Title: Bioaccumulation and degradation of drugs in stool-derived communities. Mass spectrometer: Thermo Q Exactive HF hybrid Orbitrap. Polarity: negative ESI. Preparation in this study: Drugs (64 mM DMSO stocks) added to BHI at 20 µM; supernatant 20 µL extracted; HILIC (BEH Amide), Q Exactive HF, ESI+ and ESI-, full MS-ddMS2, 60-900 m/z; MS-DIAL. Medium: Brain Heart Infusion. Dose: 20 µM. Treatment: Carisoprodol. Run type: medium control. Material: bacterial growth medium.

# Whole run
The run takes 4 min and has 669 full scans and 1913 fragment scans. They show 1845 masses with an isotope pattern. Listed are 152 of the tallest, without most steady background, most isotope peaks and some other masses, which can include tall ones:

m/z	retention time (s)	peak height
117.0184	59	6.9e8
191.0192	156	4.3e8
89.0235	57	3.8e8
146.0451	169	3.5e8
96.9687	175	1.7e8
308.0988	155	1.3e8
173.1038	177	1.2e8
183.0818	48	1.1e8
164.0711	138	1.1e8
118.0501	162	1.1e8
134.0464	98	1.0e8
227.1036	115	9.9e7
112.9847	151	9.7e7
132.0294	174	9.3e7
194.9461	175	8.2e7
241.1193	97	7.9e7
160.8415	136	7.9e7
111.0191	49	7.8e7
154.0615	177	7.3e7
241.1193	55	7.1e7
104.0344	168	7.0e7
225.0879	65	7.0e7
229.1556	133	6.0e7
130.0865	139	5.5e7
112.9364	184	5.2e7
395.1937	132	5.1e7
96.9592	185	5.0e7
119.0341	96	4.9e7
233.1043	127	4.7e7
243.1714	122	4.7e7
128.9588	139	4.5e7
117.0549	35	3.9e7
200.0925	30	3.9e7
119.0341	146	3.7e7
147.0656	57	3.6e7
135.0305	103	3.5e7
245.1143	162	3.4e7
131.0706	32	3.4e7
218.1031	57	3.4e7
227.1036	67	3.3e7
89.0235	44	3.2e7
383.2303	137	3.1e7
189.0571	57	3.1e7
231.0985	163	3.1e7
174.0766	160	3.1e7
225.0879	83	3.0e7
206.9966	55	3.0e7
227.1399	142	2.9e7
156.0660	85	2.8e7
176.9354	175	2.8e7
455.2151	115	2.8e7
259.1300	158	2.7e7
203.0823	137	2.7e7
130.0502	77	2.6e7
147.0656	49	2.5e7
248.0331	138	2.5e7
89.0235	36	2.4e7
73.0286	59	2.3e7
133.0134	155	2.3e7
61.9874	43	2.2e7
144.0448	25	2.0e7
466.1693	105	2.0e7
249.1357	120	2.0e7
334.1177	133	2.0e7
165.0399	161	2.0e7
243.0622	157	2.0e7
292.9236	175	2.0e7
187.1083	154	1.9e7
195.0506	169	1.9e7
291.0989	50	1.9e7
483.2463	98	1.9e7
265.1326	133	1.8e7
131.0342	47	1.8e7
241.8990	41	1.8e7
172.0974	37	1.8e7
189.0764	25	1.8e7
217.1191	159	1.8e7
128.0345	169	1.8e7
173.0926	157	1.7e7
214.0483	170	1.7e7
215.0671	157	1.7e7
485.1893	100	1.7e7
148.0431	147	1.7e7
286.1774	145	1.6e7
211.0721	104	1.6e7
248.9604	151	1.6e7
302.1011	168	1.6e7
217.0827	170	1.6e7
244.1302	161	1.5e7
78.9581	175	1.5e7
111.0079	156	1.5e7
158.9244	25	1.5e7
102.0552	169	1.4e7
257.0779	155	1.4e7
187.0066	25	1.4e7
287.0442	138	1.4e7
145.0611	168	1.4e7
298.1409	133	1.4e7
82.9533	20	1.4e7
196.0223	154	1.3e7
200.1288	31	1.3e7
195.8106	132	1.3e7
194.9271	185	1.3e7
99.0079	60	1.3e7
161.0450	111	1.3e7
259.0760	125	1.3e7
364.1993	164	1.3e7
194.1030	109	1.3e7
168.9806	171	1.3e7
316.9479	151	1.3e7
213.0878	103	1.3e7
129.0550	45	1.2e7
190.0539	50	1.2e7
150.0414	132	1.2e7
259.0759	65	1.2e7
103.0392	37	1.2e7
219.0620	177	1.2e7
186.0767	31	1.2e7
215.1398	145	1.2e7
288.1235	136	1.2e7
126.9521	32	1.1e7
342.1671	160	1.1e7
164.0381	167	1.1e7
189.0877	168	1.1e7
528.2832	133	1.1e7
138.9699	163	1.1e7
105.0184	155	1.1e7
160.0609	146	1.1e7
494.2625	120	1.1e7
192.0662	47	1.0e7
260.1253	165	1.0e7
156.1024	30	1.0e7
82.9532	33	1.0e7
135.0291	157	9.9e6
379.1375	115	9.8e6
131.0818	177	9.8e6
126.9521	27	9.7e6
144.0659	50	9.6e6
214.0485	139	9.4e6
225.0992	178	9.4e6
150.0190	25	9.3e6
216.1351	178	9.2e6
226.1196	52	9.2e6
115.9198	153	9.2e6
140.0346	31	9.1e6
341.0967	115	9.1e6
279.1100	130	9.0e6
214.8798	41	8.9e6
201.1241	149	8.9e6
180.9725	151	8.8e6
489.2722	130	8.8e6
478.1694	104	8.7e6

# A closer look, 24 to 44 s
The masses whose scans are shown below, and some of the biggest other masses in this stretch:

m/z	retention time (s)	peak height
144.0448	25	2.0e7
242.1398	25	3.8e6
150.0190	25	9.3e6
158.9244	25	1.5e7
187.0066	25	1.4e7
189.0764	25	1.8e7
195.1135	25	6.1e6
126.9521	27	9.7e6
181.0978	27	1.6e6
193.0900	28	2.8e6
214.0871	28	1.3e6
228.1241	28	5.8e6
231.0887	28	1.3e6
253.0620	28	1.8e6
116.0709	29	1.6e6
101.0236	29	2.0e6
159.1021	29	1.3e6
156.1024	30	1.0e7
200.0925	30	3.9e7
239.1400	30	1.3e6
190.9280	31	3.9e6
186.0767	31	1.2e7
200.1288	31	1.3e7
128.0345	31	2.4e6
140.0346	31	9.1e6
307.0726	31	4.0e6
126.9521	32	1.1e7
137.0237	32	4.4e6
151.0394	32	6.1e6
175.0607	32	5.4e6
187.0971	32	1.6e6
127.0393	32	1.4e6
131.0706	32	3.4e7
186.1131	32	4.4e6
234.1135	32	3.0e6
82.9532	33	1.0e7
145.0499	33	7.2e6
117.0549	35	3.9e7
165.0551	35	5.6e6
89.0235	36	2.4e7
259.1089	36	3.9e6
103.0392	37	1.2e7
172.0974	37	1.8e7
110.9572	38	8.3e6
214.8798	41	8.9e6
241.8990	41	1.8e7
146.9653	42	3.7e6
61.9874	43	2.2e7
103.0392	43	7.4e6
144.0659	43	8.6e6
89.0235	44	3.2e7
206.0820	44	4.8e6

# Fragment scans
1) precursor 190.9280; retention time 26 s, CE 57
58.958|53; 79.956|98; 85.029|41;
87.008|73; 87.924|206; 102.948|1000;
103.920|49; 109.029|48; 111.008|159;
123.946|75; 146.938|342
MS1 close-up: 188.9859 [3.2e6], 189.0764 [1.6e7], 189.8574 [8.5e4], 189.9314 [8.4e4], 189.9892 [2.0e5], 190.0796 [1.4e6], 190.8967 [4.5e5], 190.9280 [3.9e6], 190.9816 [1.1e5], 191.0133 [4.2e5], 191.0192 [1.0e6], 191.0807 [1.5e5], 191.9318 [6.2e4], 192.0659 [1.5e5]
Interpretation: Reads as inorganic or metal-containing ion. Confidence 0.80.

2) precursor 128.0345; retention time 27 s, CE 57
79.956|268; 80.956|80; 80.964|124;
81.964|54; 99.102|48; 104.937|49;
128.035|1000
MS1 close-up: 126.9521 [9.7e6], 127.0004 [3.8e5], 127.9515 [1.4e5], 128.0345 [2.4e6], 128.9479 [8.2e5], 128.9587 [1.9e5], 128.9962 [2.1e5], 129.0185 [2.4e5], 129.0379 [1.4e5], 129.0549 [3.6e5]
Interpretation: Best ion formula, uncertain: C5H6NO3-.

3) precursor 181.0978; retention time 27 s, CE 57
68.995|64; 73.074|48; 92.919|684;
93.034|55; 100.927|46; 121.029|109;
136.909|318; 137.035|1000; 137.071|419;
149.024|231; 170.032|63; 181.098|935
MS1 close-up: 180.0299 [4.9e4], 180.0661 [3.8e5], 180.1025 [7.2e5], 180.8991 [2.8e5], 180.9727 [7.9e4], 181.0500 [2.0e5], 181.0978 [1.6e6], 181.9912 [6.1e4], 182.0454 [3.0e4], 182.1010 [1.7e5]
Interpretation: Likely formula C9H14N2O2 ([M-H]-, ion C9H13N2O2-). Confidence 0.75.
Peaks: 181.098 = C9H13N2O2- precursor; 137.071 = C7H9N2O- loss of C2H4O; 137.035 = C6H5N2O2- loss of C3H8; 121.029 = C7H5O2- loss of C2H8N2; 93.034 = C6H5O- loss of C3H8N2O
Chance of each structure for C9H14N2O2 [M-H]-: 5-pentan-2-yl-1H-pyrimidine-2,4-dione, CCCC(C)c1c[nH]c(=O)[nH]c1=O 0.26; CCC1(CC)C(=O)NC(=O)N=C1C (in silico) 0.07; 6-methyl-5-(2-methylpropyl)-1H-pyrimidine-2,4-dione, Cc1[nH]c(=O)[nH]c(=O)c1CC(C)C 0.05; 5,5-diethyl-2-methyl-1H-pyrimidine-4,6-dione, CCC1(CC)C(=O)N=C(C)NC1=O 0.03; something else 0.59

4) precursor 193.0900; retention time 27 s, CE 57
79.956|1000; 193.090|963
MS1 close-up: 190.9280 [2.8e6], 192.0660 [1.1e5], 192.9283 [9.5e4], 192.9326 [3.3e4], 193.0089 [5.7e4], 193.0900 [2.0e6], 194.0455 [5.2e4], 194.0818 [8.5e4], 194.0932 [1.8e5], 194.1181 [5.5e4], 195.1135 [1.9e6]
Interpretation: Tentatively octane-1-sulfonic acid, CCCCCCCCS(=O)(=O)O (C8H18O3S, [M-H]-). Confidence 0.69. Class: Organic sulfonic acids and derivatives.
Chance of each structure for C8H18O3S [M-H]-: octane-1-sulfonic acid, CCCCCCCCS(=O)(=O)O 0.69; something else 0.31

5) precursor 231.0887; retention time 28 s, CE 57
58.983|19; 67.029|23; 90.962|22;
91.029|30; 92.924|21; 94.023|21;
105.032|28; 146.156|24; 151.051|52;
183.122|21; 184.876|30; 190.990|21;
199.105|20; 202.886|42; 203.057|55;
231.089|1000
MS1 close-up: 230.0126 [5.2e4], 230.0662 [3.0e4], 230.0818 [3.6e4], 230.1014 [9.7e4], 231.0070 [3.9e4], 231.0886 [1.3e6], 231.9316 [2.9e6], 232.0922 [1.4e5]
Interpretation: Best ion formula, uncertain: C11H11N4O2-. This scan alone may not settle the call.

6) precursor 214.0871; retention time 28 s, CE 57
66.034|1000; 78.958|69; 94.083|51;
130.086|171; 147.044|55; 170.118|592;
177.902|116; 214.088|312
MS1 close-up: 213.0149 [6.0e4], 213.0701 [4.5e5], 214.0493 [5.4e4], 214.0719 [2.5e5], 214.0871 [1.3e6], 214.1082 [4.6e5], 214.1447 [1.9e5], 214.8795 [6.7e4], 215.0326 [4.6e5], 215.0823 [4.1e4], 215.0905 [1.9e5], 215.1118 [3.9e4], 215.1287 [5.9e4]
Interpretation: Likely 3-phenyl-2-pyrrolylpropanoic acid, O=C(O)C(Cc1ccccc1)n1cccc1 (C13H13NO2, [M-H]-). Confidence 0.79.
Peaks: 214.088 = C13H12NO2- precursor; 147.044 = C9H7O2- (piece *C(Cc1ccccc1)C(=O)O); 66.034 = C4H4N- (piece *n1cccc1)
Chance of each structure for C13H13NO2 [M-H]-: 3-phenyl-2-pyrrolylpropanoic acid, O=C(O)C(Cc1ccccc1)n1cccc1 0.79; something else 0.21

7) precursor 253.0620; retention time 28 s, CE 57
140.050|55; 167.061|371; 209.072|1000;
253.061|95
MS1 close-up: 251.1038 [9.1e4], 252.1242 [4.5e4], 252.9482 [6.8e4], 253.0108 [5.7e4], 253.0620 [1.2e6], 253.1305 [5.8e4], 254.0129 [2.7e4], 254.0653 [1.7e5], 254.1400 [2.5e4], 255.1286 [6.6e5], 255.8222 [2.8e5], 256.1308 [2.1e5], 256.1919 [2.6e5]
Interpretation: Tentatively 9H-Pyrido(3,4-b)indole-3-carboxylic acid, 1-acetyl-, CC(=O)c1nc(C(=O)O)cc2c1[nH]c1ccccc12 (C14H10N2O3, [M-H]-). Confidence 0.65. Class: Harmala alkaloids.
Peaks: 253.061 = C14H9N2O3- precursor; 209.072 = C13H9N2O- loss of CO2; 167.061 = C11H7N2- loss of C3H2O3; 140.050 = C10H6N-
Chance of each structure for C14H10N2O3 [M-H]-: 9H-Pyrido(3,4-b)indole-3-carboxylic acid, 1-acetyl-, CC(=O)c1nc(C(=O)O)cc2c1[nH]c1ccccc12 0.65; 1-acetylpyrido[3,4-b]indole-1-carboxylic acid, CC(=O)C1(C(=O)O)N=CC=C2C1=Nc1ccccc12 0.06; 6-acetyl-9H-pyrido[3,4-b]indole-3-carboxylic acid, CC(=O)c1ccc2[nH]c3cnc(C(=O)O)cc3c2c1 0.03; something else 0.26

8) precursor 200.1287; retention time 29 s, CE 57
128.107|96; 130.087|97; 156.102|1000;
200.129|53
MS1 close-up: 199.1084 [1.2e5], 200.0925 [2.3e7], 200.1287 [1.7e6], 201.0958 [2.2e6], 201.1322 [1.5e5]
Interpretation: Likely formula C10H19NO3 ([M-H]-, ion C10H18NO3-). Confidence 0.87. Class: Carboxylic acids and derivatives. The spectrum may be mixed.
Peaks: 200.129 = C10H18NO3- precursor; 156.102 = C8H14NO2- loss of C2H4O; 130.087 = C6H12NO2- loss of C4H6O; 128.107 = C7H14NO- loss of C3H4O2

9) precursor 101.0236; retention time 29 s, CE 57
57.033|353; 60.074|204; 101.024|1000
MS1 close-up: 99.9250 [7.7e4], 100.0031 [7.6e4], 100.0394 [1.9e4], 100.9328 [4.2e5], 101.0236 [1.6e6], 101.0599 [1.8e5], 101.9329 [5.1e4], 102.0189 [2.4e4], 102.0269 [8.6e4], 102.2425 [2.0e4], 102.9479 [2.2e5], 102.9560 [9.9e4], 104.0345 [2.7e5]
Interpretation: The ion is C4H5O3-. This scan alone may not settle the call. Confidence 0.90.
Peaks: 101.024 = C4H5O3- precursor; 57.033 = C3H5O- loss of CO2

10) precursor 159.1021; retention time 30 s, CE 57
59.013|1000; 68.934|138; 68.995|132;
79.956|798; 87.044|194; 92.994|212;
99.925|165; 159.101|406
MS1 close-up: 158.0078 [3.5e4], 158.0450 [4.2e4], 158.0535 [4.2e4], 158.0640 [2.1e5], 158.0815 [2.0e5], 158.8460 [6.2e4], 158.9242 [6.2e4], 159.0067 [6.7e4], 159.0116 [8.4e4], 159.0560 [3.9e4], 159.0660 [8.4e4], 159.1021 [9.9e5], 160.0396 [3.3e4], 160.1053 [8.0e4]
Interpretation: The ion is C8H15O3-.

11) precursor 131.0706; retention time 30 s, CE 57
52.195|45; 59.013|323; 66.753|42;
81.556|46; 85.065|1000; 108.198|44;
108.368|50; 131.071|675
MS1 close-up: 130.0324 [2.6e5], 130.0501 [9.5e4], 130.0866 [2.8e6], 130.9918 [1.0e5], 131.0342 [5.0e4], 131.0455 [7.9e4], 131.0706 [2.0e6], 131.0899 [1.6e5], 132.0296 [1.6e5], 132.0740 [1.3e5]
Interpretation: The ion is C6H11O3-. Confidence 1.00.
Peaks: 131.071 = C6H11O3- precursor; 85.065 = C5H9O- loss of CH2O2; 59.013 = C2H3O2- loss of C4H8O

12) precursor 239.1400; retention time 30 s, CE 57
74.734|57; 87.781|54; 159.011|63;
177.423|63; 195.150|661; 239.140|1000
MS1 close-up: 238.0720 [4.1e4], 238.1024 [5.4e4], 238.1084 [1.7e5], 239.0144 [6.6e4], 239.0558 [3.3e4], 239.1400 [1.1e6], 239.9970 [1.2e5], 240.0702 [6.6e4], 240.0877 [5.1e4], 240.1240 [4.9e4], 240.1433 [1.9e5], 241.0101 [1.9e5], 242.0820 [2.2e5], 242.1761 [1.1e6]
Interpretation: Best ion formula, uncertain: C12H19N2O3-. This scan alone may not settle the call. Confidence 0.82.
Peaks: 239.140 = C12H19N2O3- precursor; 195.150 = C11H19N2O- loss of CO2

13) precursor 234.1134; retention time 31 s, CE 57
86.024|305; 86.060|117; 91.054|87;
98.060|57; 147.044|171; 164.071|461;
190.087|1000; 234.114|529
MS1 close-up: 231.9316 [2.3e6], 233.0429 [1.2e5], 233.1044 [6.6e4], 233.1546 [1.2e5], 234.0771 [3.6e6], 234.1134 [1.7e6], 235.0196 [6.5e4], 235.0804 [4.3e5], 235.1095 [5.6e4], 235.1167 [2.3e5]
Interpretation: Likely Phe-C4:0, CCCC(=O)NC(Cc1ccccc1)C(=O)O (C13H17NO3, [M-H]-). Confidence 0.76. Class: Carboxylic acids and derivatives. The spectrum may be mixed.
Peaks: 234.114 = C13H16NO3- precursor; 190.087 = C11H12NO2- loss of C2H4O; 164.071 = C9H10NO2- (piece *NC(Cc1ccccc1)C(=O)O); 147.044 = C9H7O2- (piece *C(Cc1ccccc1)C(=O)O); 98.060 = C5H8NO-; 91.054 = C7H7- (piece *Cc1ccccc1); 86.060 = C4H8NO- (piece *NC(=O)CCC); 86.024 = C3H4NO2-
Chance of each structure for C13H17NO3 [M-H]-: Phe-C4:0, CCCC(=O)NC(Cc1ccccc1)C(=O)O 0.76; 2-(2-methylpropanoylamino)-3-phenylpropanoic acid, CC(C)C(=O)NC(Cc1ccccc1)C(=O)O 0.10; something else 0.14

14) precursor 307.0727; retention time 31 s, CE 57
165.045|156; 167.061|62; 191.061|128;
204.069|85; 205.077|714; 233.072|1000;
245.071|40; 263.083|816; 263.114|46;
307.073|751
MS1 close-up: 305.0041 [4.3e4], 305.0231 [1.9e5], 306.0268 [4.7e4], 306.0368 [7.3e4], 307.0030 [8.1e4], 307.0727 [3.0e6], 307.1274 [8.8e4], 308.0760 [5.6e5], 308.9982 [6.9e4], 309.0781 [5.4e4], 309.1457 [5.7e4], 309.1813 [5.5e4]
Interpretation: Likely Flazin, O=C(O)c1cc2c([nH]c3ccccc32)c(-c2ccc(CO)o2)n1 (C17H12N2O4, [M-H]-). Confidence 0.75. Class: Harmala alkaloids.
Peaks: 307.073 = C17H11N2O4- precursor; 263.083 = C16H11N2O2- loss of CO2; 245.071 = C16H9N2O- loss of CH2O3; 233.072 = C15H9N2O- loss of C2H2O3; 205.077 = C14H9N2-; 191.061 = C13H7N2-; 167.061 = C11H7N2-
Chance of each structure for C17H12N2O4 [M-H]-: Flazin, O=C(O)c1cc2c([nH]c3ccccc32)c(-c2ccc(CO)o2)n1 0.75; something else 0.25

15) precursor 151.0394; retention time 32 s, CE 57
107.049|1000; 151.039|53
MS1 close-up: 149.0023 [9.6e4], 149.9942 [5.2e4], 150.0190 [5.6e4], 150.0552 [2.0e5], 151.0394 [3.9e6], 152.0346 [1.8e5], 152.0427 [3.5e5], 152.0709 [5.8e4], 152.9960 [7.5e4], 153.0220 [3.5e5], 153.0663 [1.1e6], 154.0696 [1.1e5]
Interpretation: Likely formula C8H8O3 ([M-H]-, ion C8H7O3-). Confidence 0.87. Class: Benzene and substituted derivatives.
Peaks: 151.039 = C8H7O3- precursor; 107.049 = C7H7O- loss of CO2
Chance of each structure for C8H8O3 [M-H]-: 4-hydroxy-3-methylbenzoic acid, Cc1cc(C(=O)O)ccc1O 0.28; 3-Methylsalicylic acid, Cc1cccc(C(=O)O)c1O 0.06; 2-Hydroxyphenylacetic acid, O=C(O)Cc1ccccc1O 0.06; 6-Methylsalicylic acid, Cc1cccc(O)c1C(=O)O 0.05; 5-Methylsalicylic acid, Cc1ccc(O)c(C(=O)O)c1 0.05; something else 0.50

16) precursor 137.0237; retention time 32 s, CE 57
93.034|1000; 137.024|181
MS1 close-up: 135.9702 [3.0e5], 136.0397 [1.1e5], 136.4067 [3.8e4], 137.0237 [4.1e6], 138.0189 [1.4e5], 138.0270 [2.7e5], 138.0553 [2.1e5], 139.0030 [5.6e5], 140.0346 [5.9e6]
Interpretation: Tentatively Salicylic acid, O=C(O)c1ccccc1O (C7H6O3, [M-H]-). Confidence 0.54.
Peaks: 137.024 = C7H5O3- precursor; 93.034 = C6H5O- loss of CO2
Chance of each structure for C7H6O3 [M-H]-: Salicylic acid, O=C(O)c1ccccc1O 0.54; 4-Hydroxybenzoic acid, O=C(O)c1ccc(O)cc1 0.13; 5-oxocyclohexa-1,3-diene-1-carboxylic acid, O=C1C=CC=C(C(=O)O)C1 0.04; something else 0.29

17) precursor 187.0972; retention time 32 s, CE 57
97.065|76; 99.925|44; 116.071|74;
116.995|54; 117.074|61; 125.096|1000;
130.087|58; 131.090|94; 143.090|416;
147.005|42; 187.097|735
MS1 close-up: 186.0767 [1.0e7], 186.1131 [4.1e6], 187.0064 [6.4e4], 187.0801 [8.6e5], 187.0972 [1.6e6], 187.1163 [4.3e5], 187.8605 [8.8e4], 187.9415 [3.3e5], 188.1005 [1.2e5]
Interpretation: Likely Azelaic acid, O=C(O)CCCCCCCC(=O)O (C9H16O4, [M-H]-). Confidence 0.72. Class: Fatty Acyls.
Peaks: 187.097 = C9H15O4- precursor; 125.096 = C8H13O- loss of CH2O3; 97.065 = C6H9O- loss of C3H6O3
Chance of each structure for C9H16O4 [M-H]-: Azelaic acid, O=C(O)CCCCCCCC(=O)O 0.72; 3,4-dimethylheptanedioic acid, CC(CCC(=O)O)C(C)CC(=O)O 0.08; 3-ethylheptanedioic acid, CCC(CCCC(=O)O)CC(=O)O 0.07; something else 0.13

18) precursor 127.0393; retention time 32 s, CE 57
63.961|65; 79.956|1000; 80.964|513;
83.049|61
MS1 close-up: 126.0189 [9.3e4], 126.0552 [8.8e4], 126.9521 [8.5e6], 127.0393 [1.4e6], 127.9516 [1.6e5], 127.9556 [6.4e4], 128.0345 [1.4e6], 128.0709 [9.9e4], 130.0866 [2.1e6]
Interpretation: Reads as inorganic or metal-containing ion. Confidence 0.80. The spectrum may be mixed.

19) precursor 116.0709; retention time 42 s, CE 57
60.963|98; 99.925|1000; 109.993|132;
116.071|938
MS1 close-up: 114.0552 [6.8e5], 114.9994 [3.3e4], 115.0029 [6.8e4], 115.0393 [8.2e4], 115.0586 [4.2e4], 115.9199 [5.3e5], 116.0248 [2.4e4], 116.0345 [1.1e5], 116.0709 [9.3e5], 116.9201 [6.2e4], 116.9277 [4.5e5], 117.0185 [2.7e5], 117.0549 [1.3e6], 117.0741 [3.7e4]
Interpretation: Best ion formula, uncertain: C5H10NO2-.

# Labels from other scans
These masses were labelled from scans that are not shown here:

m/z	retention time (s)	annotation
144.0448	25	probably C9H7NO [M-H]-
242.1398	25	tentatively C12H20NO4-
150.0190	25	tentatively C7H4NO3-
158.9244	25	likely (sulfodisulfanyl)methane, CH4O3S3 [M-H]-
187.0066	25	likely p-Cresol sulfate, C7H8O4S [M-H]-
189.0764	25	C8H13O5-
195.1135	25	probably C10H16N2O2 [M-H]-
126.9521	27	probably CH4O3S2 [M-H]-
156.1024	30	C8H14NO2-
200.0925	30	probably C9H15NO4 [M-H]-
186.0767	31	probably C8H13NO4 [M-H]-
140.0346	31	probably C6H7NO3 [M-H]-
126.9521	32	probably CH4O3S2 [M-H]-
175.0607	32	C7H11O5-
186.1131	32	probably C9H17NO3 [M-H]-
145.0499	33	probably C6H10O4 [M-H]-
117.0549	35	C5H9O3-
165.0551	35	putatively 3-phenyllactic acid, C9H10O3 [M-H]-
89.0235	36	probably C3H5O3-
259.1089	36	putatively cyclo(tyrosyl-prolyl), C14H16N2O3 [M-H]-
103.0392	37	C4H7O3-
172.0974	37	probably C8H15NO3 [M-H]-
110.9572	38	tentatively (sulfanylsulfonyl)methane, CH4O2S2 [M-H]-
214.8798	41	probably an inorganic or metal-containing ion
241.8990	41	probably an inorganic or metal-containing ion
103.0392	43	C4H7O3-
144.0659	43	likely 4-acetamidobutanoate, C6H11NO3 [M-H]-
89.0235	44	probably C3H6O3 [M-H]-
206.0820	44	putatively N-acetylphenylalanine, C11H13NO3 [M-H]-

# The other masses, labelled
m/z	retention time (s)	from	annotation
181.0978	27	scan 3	probably C9H14N2O2 [M-H]-
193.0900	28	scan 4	tentatively octane-1-sulfonic acid, C8H18O3S [M-H]-, usually a lab contaminant
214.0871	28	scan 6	likely 3-phenyl-2-pyrrolylpropanoic acid, C13H13NO2 [M-H]-
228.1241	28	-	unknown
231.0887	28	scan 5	tentatively C11H11N4O2-
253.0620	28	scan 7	tentatively 9H-Pyrido(3,4-b)indole-3-carboxylic acid, 1-acetyl-, C14H10N2O3 [M-H]-
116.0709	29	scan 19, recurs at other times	tentatively C5H10NO2- (perhaps background, or a peak's tail)
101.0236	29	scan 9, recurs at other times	probably C4H5O3- (perhaps background, or a peak's tail)
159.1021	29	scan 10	probably C8H15O3-
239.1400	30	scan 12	tentatively C12H19N2O3-
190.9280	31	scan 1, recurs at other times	probably an inorganic or metal-containing ion (perhaps background, or a peak's tail)
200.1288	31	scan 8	probably C10H19NO3 [M-H]- (the spectrum may be mixed)
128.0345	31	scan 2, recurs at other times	tentatively C5H6NO3- (perhaps background, or a peak's tail)
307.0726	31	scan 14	likely Flazin, C17H12N2O4 [M-H]-
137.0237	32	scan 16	tentatively Salicylic acid, C7H6O3 [M-H]-
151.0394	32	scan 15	probably C8H8O3 [M-H]-
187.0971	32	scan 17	likely Azelaic acid, C9H16O4 [M-H]-
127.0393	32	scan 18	probably an inorganic or metal-containing ion
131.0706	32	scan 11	C6H11O3-
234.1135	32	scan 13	likely Phe-C4:0, C13H17NO3 [M-H]- (the spectrum may be mixed)
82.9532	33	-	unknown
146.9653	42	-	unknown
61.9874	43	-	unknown